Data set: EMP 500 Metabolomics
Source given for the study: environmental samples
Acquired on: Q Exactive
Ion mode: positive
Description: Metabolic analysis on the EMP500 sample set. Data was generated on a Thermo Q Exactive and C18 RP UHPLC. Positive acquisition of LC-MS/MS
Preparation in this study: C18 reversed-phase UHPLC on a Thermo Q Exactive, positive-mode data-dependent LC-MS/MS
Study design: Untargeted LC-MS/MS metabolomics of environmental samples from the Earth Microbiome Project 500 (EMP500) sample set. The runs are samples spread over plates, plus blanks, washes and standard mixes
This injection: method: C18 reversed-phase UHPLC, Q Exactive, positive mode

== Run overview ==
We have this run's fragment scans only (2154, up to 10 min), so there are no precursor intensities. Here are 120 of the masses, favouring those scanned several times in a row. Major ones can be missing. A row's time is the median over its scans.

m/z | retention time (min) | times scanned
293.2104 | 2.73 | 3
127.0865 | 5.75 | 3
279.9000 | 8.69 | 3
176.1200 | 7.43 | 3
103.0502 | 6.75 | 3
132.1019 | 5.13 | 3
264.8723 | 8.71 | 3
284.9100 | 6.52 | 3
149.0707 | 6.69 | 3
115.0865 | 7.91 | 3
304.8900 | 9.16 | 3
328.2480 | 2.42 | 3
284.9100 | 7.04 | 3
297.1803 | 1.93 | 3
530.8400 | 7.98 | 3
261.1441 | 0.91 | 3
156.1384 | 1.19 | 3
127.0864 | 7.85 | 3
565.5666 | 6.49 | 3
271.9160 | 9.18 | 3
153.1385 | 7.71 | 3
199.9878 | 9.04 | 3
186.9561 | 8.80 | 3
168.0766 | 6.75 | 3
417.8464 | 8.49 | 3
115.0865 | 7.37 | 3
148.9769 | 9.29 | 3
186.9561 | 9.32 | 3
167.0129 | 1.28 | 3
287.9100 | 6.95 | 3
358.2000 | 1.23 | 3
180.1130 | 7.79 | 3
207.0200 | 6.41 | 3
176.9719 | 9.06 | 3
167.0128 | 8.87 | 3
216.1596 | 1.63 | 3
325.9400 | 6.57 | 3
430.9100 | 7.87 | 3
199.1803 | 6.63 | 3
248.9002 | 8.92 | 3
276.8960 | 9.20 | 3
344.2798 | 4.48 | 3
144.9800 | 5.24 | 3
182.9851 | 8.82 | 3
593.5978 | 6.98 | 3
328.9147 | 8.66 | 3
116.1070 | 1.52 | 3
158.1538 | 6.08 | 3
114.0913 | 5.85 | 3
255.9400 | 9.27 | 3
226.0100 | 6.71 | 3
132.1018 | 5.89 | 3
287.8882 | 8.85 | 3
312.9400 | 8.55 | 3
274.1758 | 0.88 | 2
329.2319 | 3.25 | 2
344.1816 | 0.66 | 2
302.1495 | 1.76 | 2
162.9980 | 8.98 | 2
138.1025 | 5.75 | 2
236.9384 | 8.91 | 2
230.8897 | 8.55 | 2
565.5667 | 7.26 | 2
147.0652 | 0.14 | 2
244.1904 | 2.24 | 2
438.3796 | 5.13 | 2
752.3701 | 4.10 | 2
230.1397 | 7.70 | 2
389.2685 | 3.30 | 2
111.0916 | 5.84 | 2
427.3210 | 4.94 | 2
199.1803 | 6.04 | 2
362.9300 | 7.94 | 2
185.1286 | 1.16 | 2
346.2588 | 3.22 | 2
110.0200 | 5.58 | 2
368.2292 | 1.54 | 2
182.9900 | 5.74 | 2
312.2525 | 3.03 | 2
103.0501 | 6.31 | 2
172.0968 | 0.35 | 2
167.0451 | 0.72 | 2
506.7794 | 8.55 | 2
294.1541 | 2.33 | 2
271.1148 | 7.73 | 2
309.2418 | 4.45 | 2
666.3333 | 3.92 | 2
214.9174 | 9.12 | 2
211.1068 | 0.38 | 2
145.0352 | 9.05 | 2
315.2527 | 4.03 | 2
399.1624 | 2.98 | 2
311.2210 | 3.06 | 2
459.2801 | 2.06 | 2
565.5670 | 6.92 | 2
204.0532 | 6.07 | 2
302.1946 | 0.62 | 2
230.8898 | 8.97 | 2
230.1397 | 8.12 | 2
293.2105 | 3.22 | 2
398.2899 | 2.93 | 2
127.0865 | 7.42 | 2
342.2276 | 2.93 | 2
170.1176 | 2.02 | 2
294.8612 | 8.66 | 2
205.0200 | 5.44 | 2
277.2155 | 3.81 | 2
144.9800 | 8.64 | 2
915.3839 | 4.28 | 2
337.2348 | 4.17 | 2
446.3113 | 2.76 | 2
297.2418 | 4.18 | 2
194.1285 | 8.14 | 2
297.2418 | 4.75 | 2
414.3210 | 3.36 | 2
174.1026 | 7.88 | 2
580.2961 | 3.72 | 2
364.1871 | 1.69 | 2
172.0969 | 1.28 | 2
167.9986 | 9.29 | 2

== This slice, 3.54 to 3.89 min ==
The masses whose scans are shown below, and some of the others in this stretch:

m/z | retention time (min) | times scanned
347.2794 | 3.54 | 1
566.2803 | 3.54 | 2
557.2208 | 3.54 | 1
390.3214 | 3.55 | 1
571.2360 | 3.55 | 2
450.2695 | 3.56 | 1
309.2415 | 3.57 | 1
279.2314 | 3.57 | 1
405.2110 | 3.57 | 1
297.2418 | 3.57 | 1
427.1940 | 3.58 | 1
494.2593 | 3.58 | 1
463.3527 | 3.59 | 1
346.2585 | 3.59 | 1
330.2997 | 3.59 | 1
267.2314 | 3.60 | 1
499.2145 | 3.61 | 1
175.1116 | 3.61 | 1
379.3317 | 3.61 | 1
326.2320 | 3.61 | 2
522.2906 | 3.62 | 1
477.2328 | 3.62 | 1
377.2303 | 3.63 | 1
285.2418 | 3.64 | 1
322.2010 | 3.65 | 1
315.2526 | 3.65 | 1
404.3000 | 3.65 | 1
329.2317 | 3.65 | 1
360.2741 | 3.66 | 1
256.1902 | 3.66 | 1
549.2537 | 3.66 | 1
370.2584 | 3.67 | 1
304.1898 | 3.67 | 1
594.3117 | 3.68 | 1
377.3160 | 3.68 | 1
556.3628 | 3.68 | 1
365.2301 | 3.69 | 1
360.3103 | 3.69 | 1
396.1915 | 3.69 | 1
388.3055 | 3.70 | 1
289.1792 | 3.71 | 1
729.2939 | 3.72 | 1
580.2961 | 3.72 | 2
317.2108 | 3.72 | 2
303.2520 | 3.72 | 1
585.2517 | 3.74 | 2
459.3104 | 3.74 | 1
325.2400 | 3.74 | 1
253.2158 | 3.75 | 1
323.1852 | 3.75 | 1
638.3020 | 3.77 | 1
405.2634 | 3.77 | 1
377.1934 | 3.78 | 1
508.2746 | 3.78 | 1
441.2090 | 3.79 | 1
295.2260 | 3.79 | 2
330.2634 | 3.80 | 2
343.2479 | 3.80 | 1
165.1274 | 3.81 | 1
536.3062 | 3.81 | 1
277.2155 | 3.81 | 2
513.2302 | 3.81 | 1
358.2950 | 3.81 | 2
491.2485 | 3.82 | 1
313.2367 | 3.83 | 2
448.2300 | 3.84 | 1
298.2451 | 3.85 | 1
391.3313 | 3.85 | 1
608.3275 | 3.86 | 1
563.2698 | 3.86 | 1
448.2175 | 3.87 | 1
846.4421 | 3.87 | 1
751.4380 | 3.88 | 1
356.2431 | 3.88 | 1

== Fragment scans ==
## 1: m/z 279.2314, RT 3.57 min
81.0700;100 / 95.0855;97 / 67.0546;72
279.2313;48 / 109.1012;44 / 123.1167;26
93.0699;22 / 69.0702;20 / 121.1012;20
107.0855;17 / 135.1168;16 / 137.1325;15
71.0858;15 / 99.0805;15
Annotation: The ion is C18H31O2+. (p = 1.00). Class: Fatty Acyls.
Assigned peaks: 279.2313 C18H31O2+ precursor; 137.1325 C10H17+ (C8H14O2 lost); 135.1168 C10H15+ (C8H16O2 lost); 123.1167 C9H15+ (C9H16O2 lost); 121.1012 C9H13+ (C9H18O2 lost); 109.1012 C8H13+ (C10H18O2 lost); 107.0855 C8H11+ (C10H20O2 lost); 99.0805 C6H11O+ (C12H20O lost); 95.0855 C7H11+ (C11H20O2 lost); 93.0699 C7H9+ (C11H22O2 lost); 81.0700 C6H9+ (C12H22O2 lost); 71.0858 C5H11+; 69.0702 C5H9+; 67.0546 C5H7+

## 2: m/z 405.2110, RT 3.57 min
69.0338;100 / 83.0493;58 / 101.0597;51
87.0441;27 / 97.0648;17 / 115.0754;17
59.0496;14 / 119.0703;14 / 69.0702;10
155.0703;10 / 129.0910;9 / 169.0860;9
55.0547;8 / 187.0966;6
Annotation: Best ion formula, uncertain: C19H33O9+. (p = 0.51).
Assigned peaks: 187.0966 C9H15O4+; 169.0860 C9H13O3+; 155.0703 C8H11O3+; 129.0910 C7H13O2+; 119.0703 C5H11O3+; 115.0754 C6H11O2+; 101.0597 C5H9O2+; 97.0648 C6H9O+; 87.0441 C4H7O2+; 83.0493 C5H7O+; 69.0702 C5H9+; 69.0338 C4H5O+; 59.0496 C3H7O+; 55.0547 C4H7+

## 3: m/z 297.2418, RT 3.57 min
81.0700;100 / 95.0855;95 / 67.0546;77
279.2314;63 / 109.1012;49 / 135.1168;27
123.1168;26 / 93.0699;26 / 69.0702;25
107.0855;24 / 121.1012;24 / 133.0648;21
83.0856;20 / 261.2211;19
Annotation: A weak lead: FA 18:1;O2, C18H34O4, [M+H-H2O]+. (p = 0.55).
Assigned peaks: 279.2314 C18H31O2+ (H2O lost); 261.2211 C18H29O+ (2 H2O lost); 135.1168 C10H15+ (C8H18O3 lost); 133.0648 C9H9O+; 123.1168 C9H15+ (C9H18O3 lost); 121.1012 C9H13+ (C9H20O3 lost); 109.1012 C8H13+ (C10H20O3 lost); 107.0855 C8H11+ (C10H22O3 lost); 95.0855 C7H11+; 93.0699 C7H9+; 83.0856 C6H11+; 81.0700 C6H9+; 69.0702 C5H9+; 67.0546 C5H7+

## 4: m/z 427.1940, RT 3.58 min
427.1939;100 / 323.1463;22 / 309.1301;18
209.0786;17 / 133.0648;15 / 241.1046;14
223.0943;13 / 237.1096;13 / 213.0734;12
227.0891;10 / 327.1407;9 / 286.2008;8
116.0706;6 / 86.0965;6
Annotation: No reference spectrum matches. No formula scored well. Fragments with one fitting formula: 116.0706 C5H10NO2+, 86.0965 C5H12N+.

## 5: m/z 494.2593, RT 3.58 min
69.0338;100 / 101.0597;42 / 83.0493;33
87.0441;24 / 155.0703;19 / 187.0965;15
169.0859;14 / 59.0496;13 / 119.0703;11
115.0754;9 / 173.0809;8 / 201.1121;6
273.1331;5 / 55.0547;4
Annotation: Ion C22H40NO11+, likely [M+NH4]+ of C22H36O11; structure open. (p = 0.99). Class: Carboxylic acids and derivatives.
Assigned peaks: 273.1331 C13H21O6+; 201.1121 C10H17O4+; 187.0965 C9H15O4+; 173.0809 C8H13O4+; 169.0859 C9H13O3+; 155.0703 C8H11O3+; 119.0703 C5H11O3+; 115.0754 C6H11O2+; 101.0597 C5H9O2+; 87.0441 C4H7O2+; 83.0493 C5H7O+; 69.0338 C4H5O+; 59.0496 C3H7O+; 55.0547 C4H7+

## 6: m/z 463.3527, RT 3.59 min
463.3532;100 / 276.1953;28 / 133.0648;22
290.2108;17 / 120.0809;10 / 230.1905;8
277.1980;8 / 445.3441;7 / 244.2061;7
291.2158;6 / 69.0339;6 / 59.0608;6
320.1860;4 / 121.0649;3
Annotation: Best ion formula, uncertain: C27H47N2O4+. (p = 0.79).
Assigned peaks: 463.3532 C27H47N2O4+ precursor; 445.3441 C27H45N2O3+ (H2O lost); 320.1860 C18H26NO4+ (C9H21N lost); 290.2108 C18H28NO2+ (C9H19NO2 lost); 276.1953 C17H26NO2+ (C10H21NO2 lost); 244.2061 C17H26N+; 230.1905 C16H24N+; 133.0648 C9H9O+; 121.0649 C8H9O+; 120.0809 C8H10N+; 69.0339 C4H5O+; 59.0608 C2H7N2+

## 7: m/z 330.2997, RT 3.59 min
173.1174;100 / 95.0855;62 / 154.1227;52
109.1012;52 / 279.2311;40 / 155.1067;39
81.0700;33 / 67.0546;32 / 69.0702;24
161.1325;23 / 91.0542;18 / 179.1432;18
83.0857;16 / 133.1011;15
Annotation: Best ion formula, uncertain: C19H40NO3+. (p = 0.55).
Assigned peaks: 179.1432 C12H19O+; 173.1174 C9H17O3+ (C10H23N lost); 161.1325 C12H17+; 155.1067 C9H15O2+; 154.1227 C9H16NO+; 133.1011 C10H13+; 109.1012 C8H13+; 95.0855 C7H11+; 91.0542 C7H7+; 83.0857 C6H11+; 81.0700 C6H9+; 69.0702 C5H9+; 67.0546 C5H7+

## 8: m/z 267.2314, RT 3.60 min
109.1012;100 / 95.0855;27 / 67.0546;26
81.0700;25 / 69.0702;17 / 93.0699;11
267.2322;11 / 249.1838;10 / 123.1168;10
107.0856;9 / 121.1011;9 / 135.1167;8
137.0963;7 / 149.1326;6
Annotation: The ion is C17H31O2+. (p = 1.00).
Assigned peaks: 267.2322 C17H31O2+ precursor; 149.1326 C11H17+ (C6H14O2 lost); 137.0963 C9H13O+ (C8H18O lost); 135.1167 C10H15+ (C7H16O2 lost); 123.1168 C9H15+ (C8H16O2 lost); 121.1011 C9H13+ (C8H18O2 lost); 109.1012 C8H13+ (C9H18O2 lost); 107.0856 C8H11+ (C9H20O2 lost); 95.0855 C7H11+ (C10H20O2 lost); 93.0699 C7H9+ (C10H22O2 lost); 81.0700 C6H9+ (C11H22O2 lost); 69.0702 C5H9+ (C12H22O2 lost); 67.0546 C5H7+

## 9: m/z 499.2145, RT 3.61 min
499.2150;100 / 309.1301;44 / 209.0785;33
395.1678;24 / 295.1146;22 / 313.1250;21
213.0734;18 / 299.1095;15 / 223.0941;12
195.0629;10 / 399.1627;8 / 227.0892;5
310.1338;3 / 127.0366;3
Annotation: Appears at about the same time as scan 5, and together they fit one molecule, C22H36O11, as [M+NH4]+ there and [M+Na]+ here. So this ion is probably C22H36NaO11+.
Assigned peaks: 499.2150 C22H36NaO11+ precursor; 399.1627 C17H28NaO9+ (C5H8O2 lost); 395.1678 C18H28NaO8+ (C4H8O3 lost); 313.1250 C13H22NaO7+ (C9H14O4 lost); 309.1301 C14H22NaO6+ (C8H14O5 lost); 299.1095 C12H20NaO7+; 295.1146 C13H20NaO6+; 227.0892 C9H16NaO5+; 223.0941 C10H16NaO4+; 213.0734 C8H14NaO5+; 209.0785 C9H14NaO4+; 195.0629 C8H12NaO4+; 127.0366 C4H8NaO3+

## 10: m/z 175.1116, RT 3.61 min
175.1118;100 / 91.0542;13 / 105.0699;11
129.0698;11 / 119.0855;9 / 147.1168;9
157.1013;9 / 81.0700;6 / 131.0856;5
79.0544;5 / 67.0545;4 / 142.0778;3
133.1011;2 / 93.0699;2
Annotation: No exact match. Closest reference: Dihydrojasmonic Acid, CCCCCC1C(=O)CCC1CC(=O)O ([M+H-2H2O]+ 177.1274), shifted by -2.0157 (-H2). That gives C12H15O+. The scaffold is a hypothesis.
Assigned peaks: 175.1118 C12H15O+ precursor; 157.1013 C12H13+ (H2O lost); 147.1168 C11H15+ (CO lost); 142.0778 C11H10+•; 133.1011 C10H13+ (C2H2O lost); 131.0856 C10H11+ (C2H4O lost); 129.0698 C10H9+ (C2H6O lost); 119.0855 C9H11+ (C3H4O lost); 105.0699 C8H9+ (C4H6O lost); 93.0699 C7H9+ (C5H6O lost); 91.0542 C7H7+ (C5H8O lost); 81.0700 C6H9+ (C6H6O lost); 79.0544 C6H7+ (C6H8O lost); 67.0545 C5H7+ (C7H8O lost)

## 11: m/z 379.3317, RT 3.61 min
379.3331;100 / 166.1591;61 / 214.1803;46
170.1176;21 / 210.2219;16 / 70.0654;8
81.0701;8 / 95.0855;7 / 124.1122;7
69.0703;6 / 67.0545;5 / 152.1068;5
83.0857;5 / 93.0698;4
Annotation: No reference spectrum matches. Formula candidates: C23H43N2O2+ 0.71. The first would be C23H42N2O2 as [M+H]+. If C23H43N2O2+: peaks explained: 214.1803 C12H24NO2+, 210.2219 C14H28N+, 170.1176 C9H16NO2+, 166.1591 C11H20N+, 152.1068 C9H14NO+, 124.1122 C8H14N+, 95.0855 C7H11+, 93.0698 C7H9+, 83.0857 C6H11+, 81.0701 C6H9+, 70.0654 C4H8N+, 69.0703 C5H9+, 67.0545 C5H7+.

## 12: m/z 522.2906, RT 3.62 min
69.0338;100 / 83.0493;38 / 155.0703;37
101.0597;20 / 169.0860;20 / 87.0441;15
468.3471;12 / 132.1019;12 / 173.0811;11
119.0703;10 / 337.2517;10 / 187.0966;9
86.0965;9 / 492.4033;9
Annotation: Ion C24H44NO11+, likely [M+NH4]+ of C24H40O11; structure open. (p = 0.93). Class: Carboxylic acids and derivatives.
Assigned peaks: 187.0966 C9H15O4+; 173.0811 C8H13O4+; 169.0860 C9H13O3+; 155.0703 C8H11O3+; 119.0703 C5H11O3+; 101.0597 C5H9O2+; 87.0441 C4H7O2+; 83.0493 C5H7O+; 69.0338 C4H5O+

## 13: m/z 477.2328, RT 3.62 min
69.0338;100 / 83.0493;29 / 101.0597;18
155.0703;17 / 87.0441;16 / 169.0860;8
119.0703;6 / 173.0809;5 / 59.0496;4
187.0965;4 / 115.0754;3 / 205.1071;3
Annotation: Comes out with scan 5, and the two masses fit one molecule, C22H36O11, as [M+NH4]+ there and [M+H]+ here. So this ion is probably C22H37O11+.
Assigned peaks: 173.0809 C8H13O4+; 169.0860 C9H13O3+; 155.0703 C8H11O3+; 119.0703 C5H11O3+; 101.0597 C5H9O2+; 87.0441 C4H7O2+; 83.0493 C5H7O+; 69.0338 C4H5O+; 59.0496 C3H7O+

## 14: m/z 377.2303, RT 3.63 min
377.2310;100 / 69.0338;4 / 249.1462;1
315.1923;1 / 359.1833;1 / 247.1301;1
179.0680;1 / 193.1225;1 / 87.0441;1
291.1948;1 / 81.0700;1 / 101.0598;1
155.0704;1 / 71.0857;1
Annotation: Best ion formula, uncertain: C22H33O5+. A better scan would help confirm this. (p = 0.82).
Assigned peaks: 377.2310 C22H33O5+ precursor; 291.1948 C18H27O3+ (C4H6O2 lost); 193.1225 C12H17O2+ (C10H16O3 lost); 155.0704 C8H11O3+; 101.0598 C5H9O2+; 87.0441 C4H7O2+; 81.0700 C6H9+; 71.0857 C5H11+; 69.0338 C4H5O+

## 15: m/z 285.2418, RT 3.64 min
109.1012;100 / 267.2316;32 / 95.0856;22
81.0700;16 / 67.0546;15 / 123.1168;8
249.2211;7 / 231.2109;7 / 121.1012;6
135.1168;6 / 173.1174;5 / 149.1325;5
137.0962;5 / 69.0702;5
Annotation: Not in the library, but it fragments like FA 18:2;O offset by -12.0000 = -C. Likely C17H32O3, observed as [M+H]+. The link is tentative.
Assigned peaks: 267.2316 C17H31O2+ (H2O lost); 249.2211 C17H29O+ (2 H2O lost); 231.2109 C17H27+ (3 H2O lost); 149.1325 C11H17+; 135.1168 C10H15+; 123.1168 C9H15+ (C8H18O3 lost); 121.1012 C9H13+; 109.1012 C8H13+ (C9H20O3 lost); 95.0856 C7H11+ (C10H22O3 lost); 81.0700 C6H9+; 69.0702 C5H9+; 67.0546 C5H7+

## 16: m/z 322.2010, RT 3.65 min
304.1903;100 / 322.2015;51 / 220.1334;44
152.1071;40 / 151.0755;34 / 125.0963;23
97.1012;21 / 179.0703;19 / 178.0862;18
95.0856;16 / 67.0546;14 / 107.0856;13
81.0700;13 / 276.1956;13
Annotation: Ion C18H28NO4+, likely [M+H]+ of C18H27NO4; structure open. (p = 0.70).
Assigned peaks: 322.2015 C18H28NO4+ precursor; 304.1903 C18H26NO3+ (H2O lost); 276.1956 C17H26NO2+ (CH2O2 lost); 220.1334 C13H18NO2+ (C5H10O2 lost); 179.0703 C10H11O3+ (C8H17NO lost); 178.0862 C10H12NO2+ (C8H16O2 lost); 152.1071 C9H14NO+ (C9H14O3 lost); 151.0755 C9H11O2+ (C9H17NO2 lost); 125.0963 C8H13O+ (C10H15NO3 lost); 107.0856 C8H11+; 97.1012 C7H13+; 95.0856 C7H11+; 81.0700 C6H9+; 67.0546 C5H7+

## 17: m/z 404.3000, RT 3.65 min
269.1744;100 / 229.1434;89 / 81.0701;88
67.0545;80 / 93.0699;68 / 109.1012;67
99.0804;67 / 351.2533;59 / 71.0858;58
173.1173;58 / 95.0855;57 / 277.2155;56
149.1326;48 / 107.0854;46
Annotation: Ion C21H42NO6+, likely [M+NH4]+ of C21H38O6; structure open. (p = 0.97).
Assigned peaks: 351.2533 C21H35O4+ (2 H2O + NH3 lost); 277.2155 C18H29O2+; 229.1434 C12H21O4+ (C9H21NO2 lost); 173.1173 C9H17O3+; 149.1326 C11H17+; 109.1012 C8H13+; 107.0854 C8H11+; 99.0804 C6H11O+; 95.0855 C7H11+; 93.0699 C7H9+; 81.0701 C6H9+; 71.0858 C5H11+; 67.0545 C5H7+

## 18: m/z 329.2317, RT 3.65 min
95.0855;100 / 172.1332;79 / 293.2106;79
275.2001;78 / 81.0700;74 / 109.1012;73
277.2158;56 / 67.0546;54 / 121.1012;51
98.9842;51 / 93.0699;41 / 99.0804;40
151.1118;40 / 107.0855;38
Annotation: The ion is C18H33O5+. (p = 1.00). Class: Fatty Acyls.
Assigned peaks: 293.2106 C18H29O3+ (2 H2O lost); 275.2001 C18H27O2+ (3 H2O lost); 151.1118 C10H15O+ (C8H18O4 lost); 121.1012 C9H13+; 109.1012 C8H13+; 107.0855 C8H11+; 99.0804 C6H11O+; 95.0855 C7H11+; 93.0699 C7H9+; 81.0700 C6H9+; 67.0546 C5H7+

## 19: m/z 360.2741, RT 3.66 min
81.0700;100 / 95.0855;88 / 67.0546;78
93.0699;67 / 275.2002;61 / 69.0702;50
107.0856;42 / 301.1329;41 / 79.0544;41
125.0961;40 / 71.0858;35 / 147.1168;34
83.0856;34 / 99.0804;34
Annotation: Ion C19H38NO5+, likely [M+NH4]+ of C19H34O5; structure open. (p = 0.98). Class: Fatty Acyls.
Assigned peaks: 275.2002 C18H27O2+; 147.1168 C11H15+; 125.0961 C8H13O+; 107.0856 C8H11+; 99.0804 C6H11O+; 95.0855 C7H11+; 93.0699 C7H9+; 83.0856 C6H11+; 81.0700 C6H9+; 79.0544 C6H7+; 71.0858 C5H11+; 69.0702 C5H9+; 67.0546 C5H7+

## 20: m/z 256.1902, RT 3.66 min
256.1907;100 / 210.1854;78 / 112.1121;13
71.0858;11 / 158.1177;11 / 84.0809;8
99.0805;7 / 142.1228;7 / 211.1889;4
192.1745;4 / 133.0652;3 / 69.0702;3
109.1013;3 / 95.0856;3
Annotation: Ion C14H26NO3+, likely [M+H]+ of C14H25NO3; structure open. (p = 0.98). Class: Carboxylic acids and derivatives.
Assigned peaks: 256.1907 C14H26NO3+ precursor; 210.1854 C13H24NO+ (CH2O2 lost); 192.1745 C13H22N+ (CH2O2 + H2O lost); 158.1177 C8H16NO2+ (C6H10O lost); 142.1228 C8H16NO+ (C6H10O2 lost); 133.0652 C9H9O+; 112.1121 C7H14N+ (C7H12O3 lost); 99.0805 C6H11O+ (C8H15NO2 lost); 84.0809 C5H10N+ (C9H16O3 lost); 71.0858 C5H11+ (C9H15NO3 lost)

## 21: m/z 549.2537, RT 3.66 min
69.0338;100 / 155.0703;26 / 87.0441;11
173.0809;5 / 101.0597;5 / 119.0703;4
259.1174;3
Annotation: Best ion formula, uncertain: C25H41O13+. (p = 0.80). Class: Carboxylic acids and derivatives.
Assigned peaks: 173.0809 C8H13O4+; 155.0703 C8H11O3+; 119.0703 C5H11O3+; 101.0597 C5H9O2+; 87.0441 C4H7O2+; 69.0338 C4H5O+

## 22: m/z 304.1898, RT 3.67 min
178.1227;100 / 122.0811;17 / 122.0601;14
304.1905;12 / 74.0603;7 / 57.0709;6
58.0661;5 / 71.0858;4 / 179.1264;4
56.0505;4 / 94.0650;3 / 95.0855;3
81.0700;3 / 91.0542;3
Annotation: The ion is C18H26NO3+. (p = 0.97).
Assigned peaks: 304.1905 C18H26NO3+ precursor; 178.1227 C11H16NO+ (C7H10O2 lost); 122.0811 C4H12NO3+ (C14H14 lost); 122.0601 C7H8NO+ (C11H18O2 lost); 74.0603 C3H8NO+; 71.0858 C5H11+; 58.0661 C3H8N+; 57.0709 C4H9+

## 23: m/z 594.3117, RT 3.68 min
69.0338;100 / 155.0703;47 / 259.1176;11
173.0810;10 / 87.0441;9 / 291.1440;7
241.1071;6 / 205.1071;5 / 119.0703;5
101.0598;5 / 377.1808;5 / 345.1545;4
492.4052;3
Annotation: Ion C27H48NO13+, likely [M+NH4]+ of C27H44O13; structure open. (p = 0.76). Class: Carboxylic acids and derivatives.
Assigned peaks: 377.1808 C17H29O9+; 345.1545 C16H25O8+; 291.1440 C13H23O7+; 259.1176 C12H19O6+; 241.1071 C12H17O5+; 205.1071 C9H17O5+; 173.0810 C8H13O4+; 155.0703 C8H11O3+; 119.0703 C5H11O3+; 101.0598 C5H9O2+; 87.0441 C4H7O2+; 69.0338 C4H5O+
Possible structures for C27H44O13 [M+NH4]+ (probability): CC(O)CC(=O)OC(C)CC(=O)OC(C)CC(=O)OC(C)CC(=O)OC(C)CC(=O)OC(C)CC(=O)OC(C)C (in silico), p=12%; CCOC(=O)CC(C)OC(=O)CC(C)OC(=O)CC(C)OC(=O)CC(C)OC(=O)CC(C)OC(=O)CC(C)OC (in silico), p=7%; none of these, p=81%

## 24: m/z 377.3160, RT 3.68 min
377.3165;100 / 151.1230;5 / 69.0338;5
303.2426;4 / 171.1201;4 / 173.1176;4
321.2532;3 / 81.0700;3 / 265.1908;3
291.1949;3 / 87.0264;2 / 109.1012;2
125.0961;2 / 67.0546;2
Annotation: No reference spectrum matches. Formula candidates: C23H41N2O2+ 0.84. The first would be C23H40N2O2 as [M+H]+. If C23H41N2O2+: peaks explained: 321.2532 C19H33N2O2+, 303.2426 C19H31N2O+, 265.1908 C15H25N2O2+, 151.1230 C9H15N2+, 125.0961 C8H13O+, 109.1012 C8H13+, 81.0700 C6H9+, 69.0338 C4H5O+, 67.0546 C5H7+. Precursor loses C4H8 to 321.2532.

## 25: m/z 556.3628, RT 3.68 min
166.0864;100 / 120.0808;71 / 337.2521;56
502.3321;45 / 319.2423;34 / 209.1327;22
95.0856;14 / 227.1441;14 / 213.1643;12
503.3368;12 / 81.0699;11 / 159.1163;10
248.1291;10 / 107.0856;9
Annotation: [M+H]+, C33H49NO6, CC(CCC(=O)NC(Cc1ccccc1)C(=O)O)C1CCC2C3C(O)CC4CC(O)CCC4(C)C3CC(O)C12C, Phe-CA [level 2].
Assigned peaks: 502.3321 C33H44NO3+ (3 H2O lost); 337.2521 C24H33O+; 319.2423 C24H31+; 248.1291 C14H18NO3+ (*C(C)CCC(=O)NC(Cc1ccccc1)C(=O)O); 227.1441 C16H19O+; 213.1643 C16H21+; 209.1327 C16H17+; 166.0864 C9H12NO2+ (*NC(Cc1ccccc1)C(=O)O); 159.1163 C12H15+; 120.0808 C8H10N+ phenylalanine immonium; 107.0856 C8H11+; 95.0856 C7H11+; 81.0699 C6H9+

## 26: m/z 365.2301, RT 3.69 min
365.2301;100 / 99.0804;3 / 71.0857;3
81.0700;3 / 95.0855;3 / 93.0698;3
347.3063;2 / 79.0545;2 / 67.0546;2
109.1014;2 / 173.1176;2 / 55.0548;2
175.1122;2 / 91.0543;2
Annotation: Comes out with scan 19, and the two masses fit one molecule, C19H34O5, as [M+NH4]+ there and [M+Na]+ here. Going by this scan only: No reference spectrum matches. No formula scored well. Fragments with one fitting formula: 173.1176 C9H17O3+, 109.1014 C8H13+, 95.0855 C7H11+, 93.0698 C7H9+, 91.0543 C7H7+, 81.0700 C6H9+, 79.0545 C6H7+, 71.0857 C5H11+, 67.0546 C5H7+, 55.0548 C4H7+.

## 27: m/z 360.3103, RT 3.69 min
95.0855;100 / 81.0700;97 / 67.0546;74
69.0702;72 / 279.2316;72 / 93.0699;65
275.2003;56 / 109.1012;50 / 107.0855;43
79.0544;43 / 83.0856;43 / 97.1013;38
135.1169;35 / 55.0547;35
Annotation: Ion C20H42NO4+, likely [M+NH4]+ of C20H38O4; structure open. (p = 0.86). Class: Fatty Acyls.
Assigned peaks: 279.2316 C18H31O2+; 135.1169 C10H15+; 109.1012 C8H13+; 107.0855 C8H11+; 97.1013 C7H13+; 95.0855 C7H11+; 93.0699 C7H9+; 83.0856 C6H11+; 81.0700 C6H9+; 79.0544 C6H7+; 69.0702 C5H9+; 67.0546 C5H7+; 55.0547 C4H7+

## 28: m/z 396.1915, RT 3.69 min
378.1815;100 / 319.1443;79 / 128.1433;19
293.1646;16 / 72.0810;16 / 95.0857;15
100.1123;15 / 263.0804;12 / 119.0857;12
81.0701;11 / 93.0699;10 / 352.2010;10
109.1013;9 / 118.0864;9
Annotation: Ion C22H26N3O4+, likely [M+H]+ of C22H25N3O4; structure open. (p = 0.74).
Assigned peaks: 378.1815 C22H24N3O3+ (H2O lost); 352.2010 C21H26N3O2+ (CO2 lost); 319.1443 C20H19N2O2+ (C2H7NO2 lost); 293.1646 C19H21N2O+ (C3H5NO3 lost); 263.0804 C16H11N2O2+ (C6H15NO2 lost); 128.1433 C8H18N+; 119.0857 C9H11+; 118.0864 C5H12NO2+; 109.1013 C8H13+; 100.1123 C6H14N+; 95.0857 C7H11+; 93.0699 C7H9+; 81.0701 C6H9+; 72.0810 C4H10N+

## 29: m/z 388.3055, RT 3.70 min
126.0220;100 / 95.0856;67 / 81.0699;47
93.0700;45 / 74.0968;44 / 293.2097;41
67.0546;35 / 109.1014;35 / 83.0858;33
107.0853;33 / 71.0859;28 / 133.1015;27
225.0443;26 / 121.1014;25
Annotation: Best ion formula, uncertain: C21H42NO5+. (p = 0.86).
Assigned peaks: 293.2097 C18H29O3+; 133.1015 C10H13+; 121.1014 C9H13+; 109.1014 C8H13+; 107.0853 C8H11+; 95.0856 C7H11+; 93.0700 C7H9+; 83.0858 C6H11+; 81.0699 C6H9+; 71.0859 C5H11+; 67.0546 C5H7+

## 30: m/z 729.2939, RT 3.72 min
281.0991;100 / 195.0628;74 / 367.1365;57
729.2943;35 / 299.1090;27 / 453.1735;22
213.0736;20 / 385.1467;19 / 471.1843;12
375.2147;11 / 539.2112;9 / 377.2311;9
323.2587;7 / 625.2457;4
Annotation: Ion C32H50NaO17+, likely [M+Na]+ of C32H50O17; structure open. (p = 0.98). Class: Carboxylic acids and derivatives.
Assigned peaks: 729.2943 C32H50NaO17+ precursor; 625.2457 C28H42NaO14+ (C4H8O3 lost); 385.1467 C16H26NaO9+; 375.2147 C20H32NaO5+; 367.1365 C16H24NaO8+; 323.2587 C20H35O3+; 299.1090 C12H20NaO7+; 281.0991 C12H18NaO6+; 213.0736 C8H14NaO5+; 195.0628 C8H12NaO4+
Possible structures for C32H50O17 [M+Na]+ (probability): CC(O)CC(=O)OC(C)CC(=O)OC(C)CC(=O)OC(C)CC(=O)OC(C)CC(=O)OC(C)CC(=O)OC(C)CC(=O)OC(C)CC(=O)O (in silico), p=23%; none of these, p=77%

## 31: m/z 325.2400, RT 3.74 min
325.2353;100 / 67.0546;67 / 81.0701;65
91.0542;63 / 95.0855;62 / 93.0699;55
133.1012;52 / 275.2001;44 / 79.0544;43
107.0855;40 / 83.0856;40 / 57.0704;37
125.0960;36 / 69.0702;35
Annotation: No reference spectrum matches. No formula scored well. Fragments with one fitting formula: 133.1012 C10H13+, 107.0855 C8H11+, 95.0855 C7H11+, 93.0699 C7H9+, 91.0542 C7H7+, 83.0856 C6H11+, 81.0701 C6H9+, 79.0544 C6H7+, 69.0702 C5H9+, 67.0546 C5H7+, 57.0704 C4H9+.

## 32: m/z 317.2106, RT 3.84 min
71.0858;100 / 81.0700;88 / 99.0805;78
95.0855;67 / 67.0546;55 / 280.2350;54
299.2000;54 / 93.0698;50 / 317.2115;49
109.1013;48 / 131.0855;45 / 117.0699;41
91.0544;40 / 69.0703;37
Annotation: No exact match. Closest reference: FA 20:4;O ([M+H-H2O]+ 303.2319), shifted by +13.9793 (+O -H2). That gives C20H29O3+. The scaffold is a hypothesis.
Assigned peaks: 317.2115 C20H29O3+ precursor; 299.2000 C20H27O2+ (H2O lost); 131.0855 C10H11+ (C10H18O3 lost); 117.0699 C9H9+; 109.1013 C8H13+; 95.0855 C7H11+; 93.0698 C7H9+; 91.0544 C7H7+; 81.0700 C6H9+; 71.0858 C5H11+; 69.0703 C5H9+; 67.0546 C5H7+

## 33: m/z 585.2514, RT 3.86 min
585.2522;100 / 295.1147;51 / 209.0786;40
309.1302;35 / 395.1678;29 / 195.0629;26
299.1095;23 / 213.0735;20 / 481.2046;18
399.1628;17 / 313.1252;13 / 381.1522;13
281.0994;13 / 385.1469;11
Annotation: Ion C26H42NaO13+, likely [M+Na]+ of C26H42O13; structure open. (p = 0.98). Class: Carboxylic acids and derivatives.
Assigned peaks: 585.2522 C26H42NaO13+ precursor; 399.1628 C17H28NaO9+ (C9H14O4 lost); 395.1678 C18H28NaO8+ (C8H14O5 lost); 385.1469 C16H26NaO9+; 381.1522 C17H26NaO8+; 313.1252 C13H22NaO7+; 309.1302 C14H22NaO6+; 299.1095 C12H20NaO7+; 295.1147 C13H20NaO6+; 281.0994 C12H18NaO6+; 213.0735 C8H14NaO5+; 209.0786 C9H14NaO4+; 195.0629 C8H12NaO4+

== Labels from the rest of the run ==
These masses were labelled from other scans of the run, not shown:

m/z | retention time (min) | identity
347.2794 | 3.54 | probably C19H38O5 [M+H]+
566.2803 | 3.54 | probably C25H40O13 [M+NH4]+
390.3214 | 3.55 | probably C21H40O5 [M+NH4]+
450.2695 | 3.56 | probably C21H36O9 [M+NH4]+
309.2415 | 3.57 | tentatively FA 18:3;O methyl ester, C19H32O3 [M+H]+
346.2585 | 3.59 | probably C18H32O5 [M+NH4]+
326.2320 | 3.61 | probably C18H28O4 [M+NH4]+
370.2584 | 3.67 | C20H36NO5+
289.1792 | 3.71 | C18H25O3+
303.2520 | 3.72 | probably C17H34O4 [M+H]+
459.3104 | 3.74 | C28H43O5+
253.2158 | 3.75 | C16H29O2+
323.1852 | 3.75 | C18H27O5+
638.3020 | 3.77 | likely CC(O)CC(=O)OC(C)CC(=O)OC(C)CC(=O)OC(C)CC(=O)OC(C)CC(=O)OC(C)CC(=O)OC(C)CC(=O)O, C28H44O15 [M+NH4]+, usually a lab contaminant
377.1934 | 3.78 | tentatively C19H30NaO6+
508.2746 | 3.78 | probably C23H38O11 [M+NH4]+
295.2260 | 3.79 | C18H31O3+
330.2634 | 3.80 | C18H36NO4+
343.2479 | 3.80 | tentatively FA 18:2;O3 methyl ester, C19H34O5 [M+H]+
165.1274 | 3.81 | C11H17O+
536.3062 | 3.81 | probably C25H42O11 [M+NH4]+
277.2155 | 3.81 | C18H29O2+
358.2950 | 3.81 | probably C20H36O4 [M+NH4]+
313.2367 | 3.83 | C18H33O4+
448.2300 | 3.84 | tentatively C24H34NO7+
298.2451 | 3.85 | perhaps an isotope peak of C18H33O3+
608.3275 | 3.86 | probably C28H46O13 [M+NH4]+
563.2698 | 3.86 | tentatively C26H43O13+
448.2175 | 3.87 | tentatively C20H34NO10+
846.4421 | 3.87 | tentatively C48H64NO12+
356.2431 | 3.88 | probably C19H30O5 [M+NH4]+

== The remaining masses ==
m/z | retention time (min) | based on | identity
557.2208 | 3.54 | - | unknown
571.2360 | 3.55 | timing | probably [M+Na]+ of the molecule that gives 566.2803 (C25H40O13)
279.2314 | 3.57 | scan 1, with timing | probably [M+H-2H2O]+ of the molecule that gives 297.2418 (tentatively FA 18:1;O2)
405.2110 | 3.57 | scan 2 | tentatively C19H33O9+
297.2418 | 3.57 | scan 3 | tentatively FA 18:1;O2, C18H34O4 [M+H-H2O]+
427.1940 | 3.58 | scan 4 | unknown
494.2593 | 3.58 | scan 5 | probably C22H36O11 [M+NH4]+
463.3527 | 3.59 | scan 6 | tentatively C27H47N2O4+
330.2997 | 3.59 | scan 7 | tentatively C19H40NO3+
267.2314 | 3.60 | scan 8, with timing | probably [M+H-H2O]+ of the molecule that gives 285.2418 (C17H32O3)
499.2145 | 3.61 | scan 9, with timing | probably [M+Na]+ of the molecule that gives 494.2593 (C22H36O11)
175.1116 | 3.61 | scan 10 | C12H15O+
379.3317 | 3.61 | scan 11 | unknown
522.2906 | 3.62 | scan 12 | probably C24H40O11 [M+NH4]+
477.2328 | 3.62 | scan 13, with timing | probably [M+H]+ of the molecule that gives 494.2593 (C22H36O11)
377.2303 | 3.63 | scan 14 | tentatively C22H33O5+
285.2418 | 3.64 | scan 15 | probably C17H32O3 [M+H]+
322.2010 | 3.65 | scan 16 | probably C18H27NO4 [M+H]+
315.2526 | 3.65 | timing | probably [M+H]+ of the molecule that gives 297.2418 (tentatively FA 18:1;O2)
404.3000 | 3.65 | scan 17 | probably C21H38O6 [M+NH4]+
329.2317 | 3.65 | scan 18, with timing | probably [M+H]+ of the molecule that gives 346.2585 (C18H32O5)
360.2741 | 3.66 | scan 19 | probably C19H34O5 [M+NH4]+
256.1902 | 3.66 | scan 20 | probably C14H25NO3 [M+H]+
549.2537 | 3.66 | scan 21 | tentatively C25H41O13+
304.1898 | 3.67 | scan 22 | C18H26NO3+
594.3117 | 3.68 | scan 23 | probably C27H44O13 [M+NH4]+
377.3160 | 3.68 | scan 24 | unknown
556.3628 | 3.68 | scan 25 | putatively Phe-CA, C33H49NO6 [M+H]+
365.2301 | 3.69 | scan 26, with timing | probably [M+Na]+ of the molecule that gives 360.2741 (C19H34O5)
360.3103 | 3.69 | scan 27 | probably C20H38O4 [M+NH4]+
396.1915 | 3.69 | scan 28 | probably C22H25N3O4 [M+H]+
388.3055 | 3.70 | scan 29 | tentatively C21H42NO5+
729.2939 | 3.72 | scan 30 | probably C32H50O17 [M+Na]+
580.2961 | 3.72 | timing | probably [M+NH4]+ of the molecule that gives 585.2517 (C26H42O13)
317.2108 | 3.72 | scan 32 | C20H29O3+
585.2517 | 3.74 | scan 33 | probably C26H42O13 [M+Na]+
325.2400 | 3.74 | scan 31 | unknown
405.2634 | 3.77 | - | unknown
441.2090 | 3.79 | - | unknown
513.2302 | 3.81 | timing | probably [M+Na]+ of the molecule that gives 508.2746 (C23H38O11)
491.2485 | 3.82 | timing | probably [M+H]+ of the molecule that gives 508.2746 (C23H38O11)
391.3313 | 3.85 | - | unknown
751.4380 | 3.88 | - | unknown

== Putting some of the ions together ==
- At 3.54 min, 2 masses probably come from one molecule, C25H40O13: 566.2803 [M+NH4]+ and 571.2360 [M+Na]+.
- At 3.57 min, 3 masses probably come from one molecule, tentatively FA 18:1;O2 (C18H34O4): 297.2418 [M+H-H2O]+, 315.2526 [M+H]+ and 279.2314 [M+H-2H2O]+.
- At 3.58 min, 3 masses probably come from one molecule, C22H36O11: 494.2593 [M+NH4]+, 477.2328 [M+H]+ and 499.2145 [M+Na]+.
- At 3.59 min, 2 masses probably come from one molecule, C18H32O5: 346.2585 [M+NH4]+ and 329.2317 [M+H]+.
- At 3.64 min, 2 masses probably come from one molecule, C17H32O3: 285.2418 [M+H]+ and 267.2314 [M+H-H2O]+.
- At 3.66 min, 2 masses probably come from one molecule, C19H34O5: 360.2741 [M+NH4]+ and 365.2301 [M+Na]+.
- At 3.74 min, 2 masses probably come from one molecule, C26H42O13: 585.2517 [M+Na]+ and 580.2961 [M+NH4]+.
- At 3.78 min, 3 masses probably come from one molecule, C23H38O11: 508.2746 [M+NH4]+, 491.2485 [M+H]+ and 513.2302 [M+Na]+.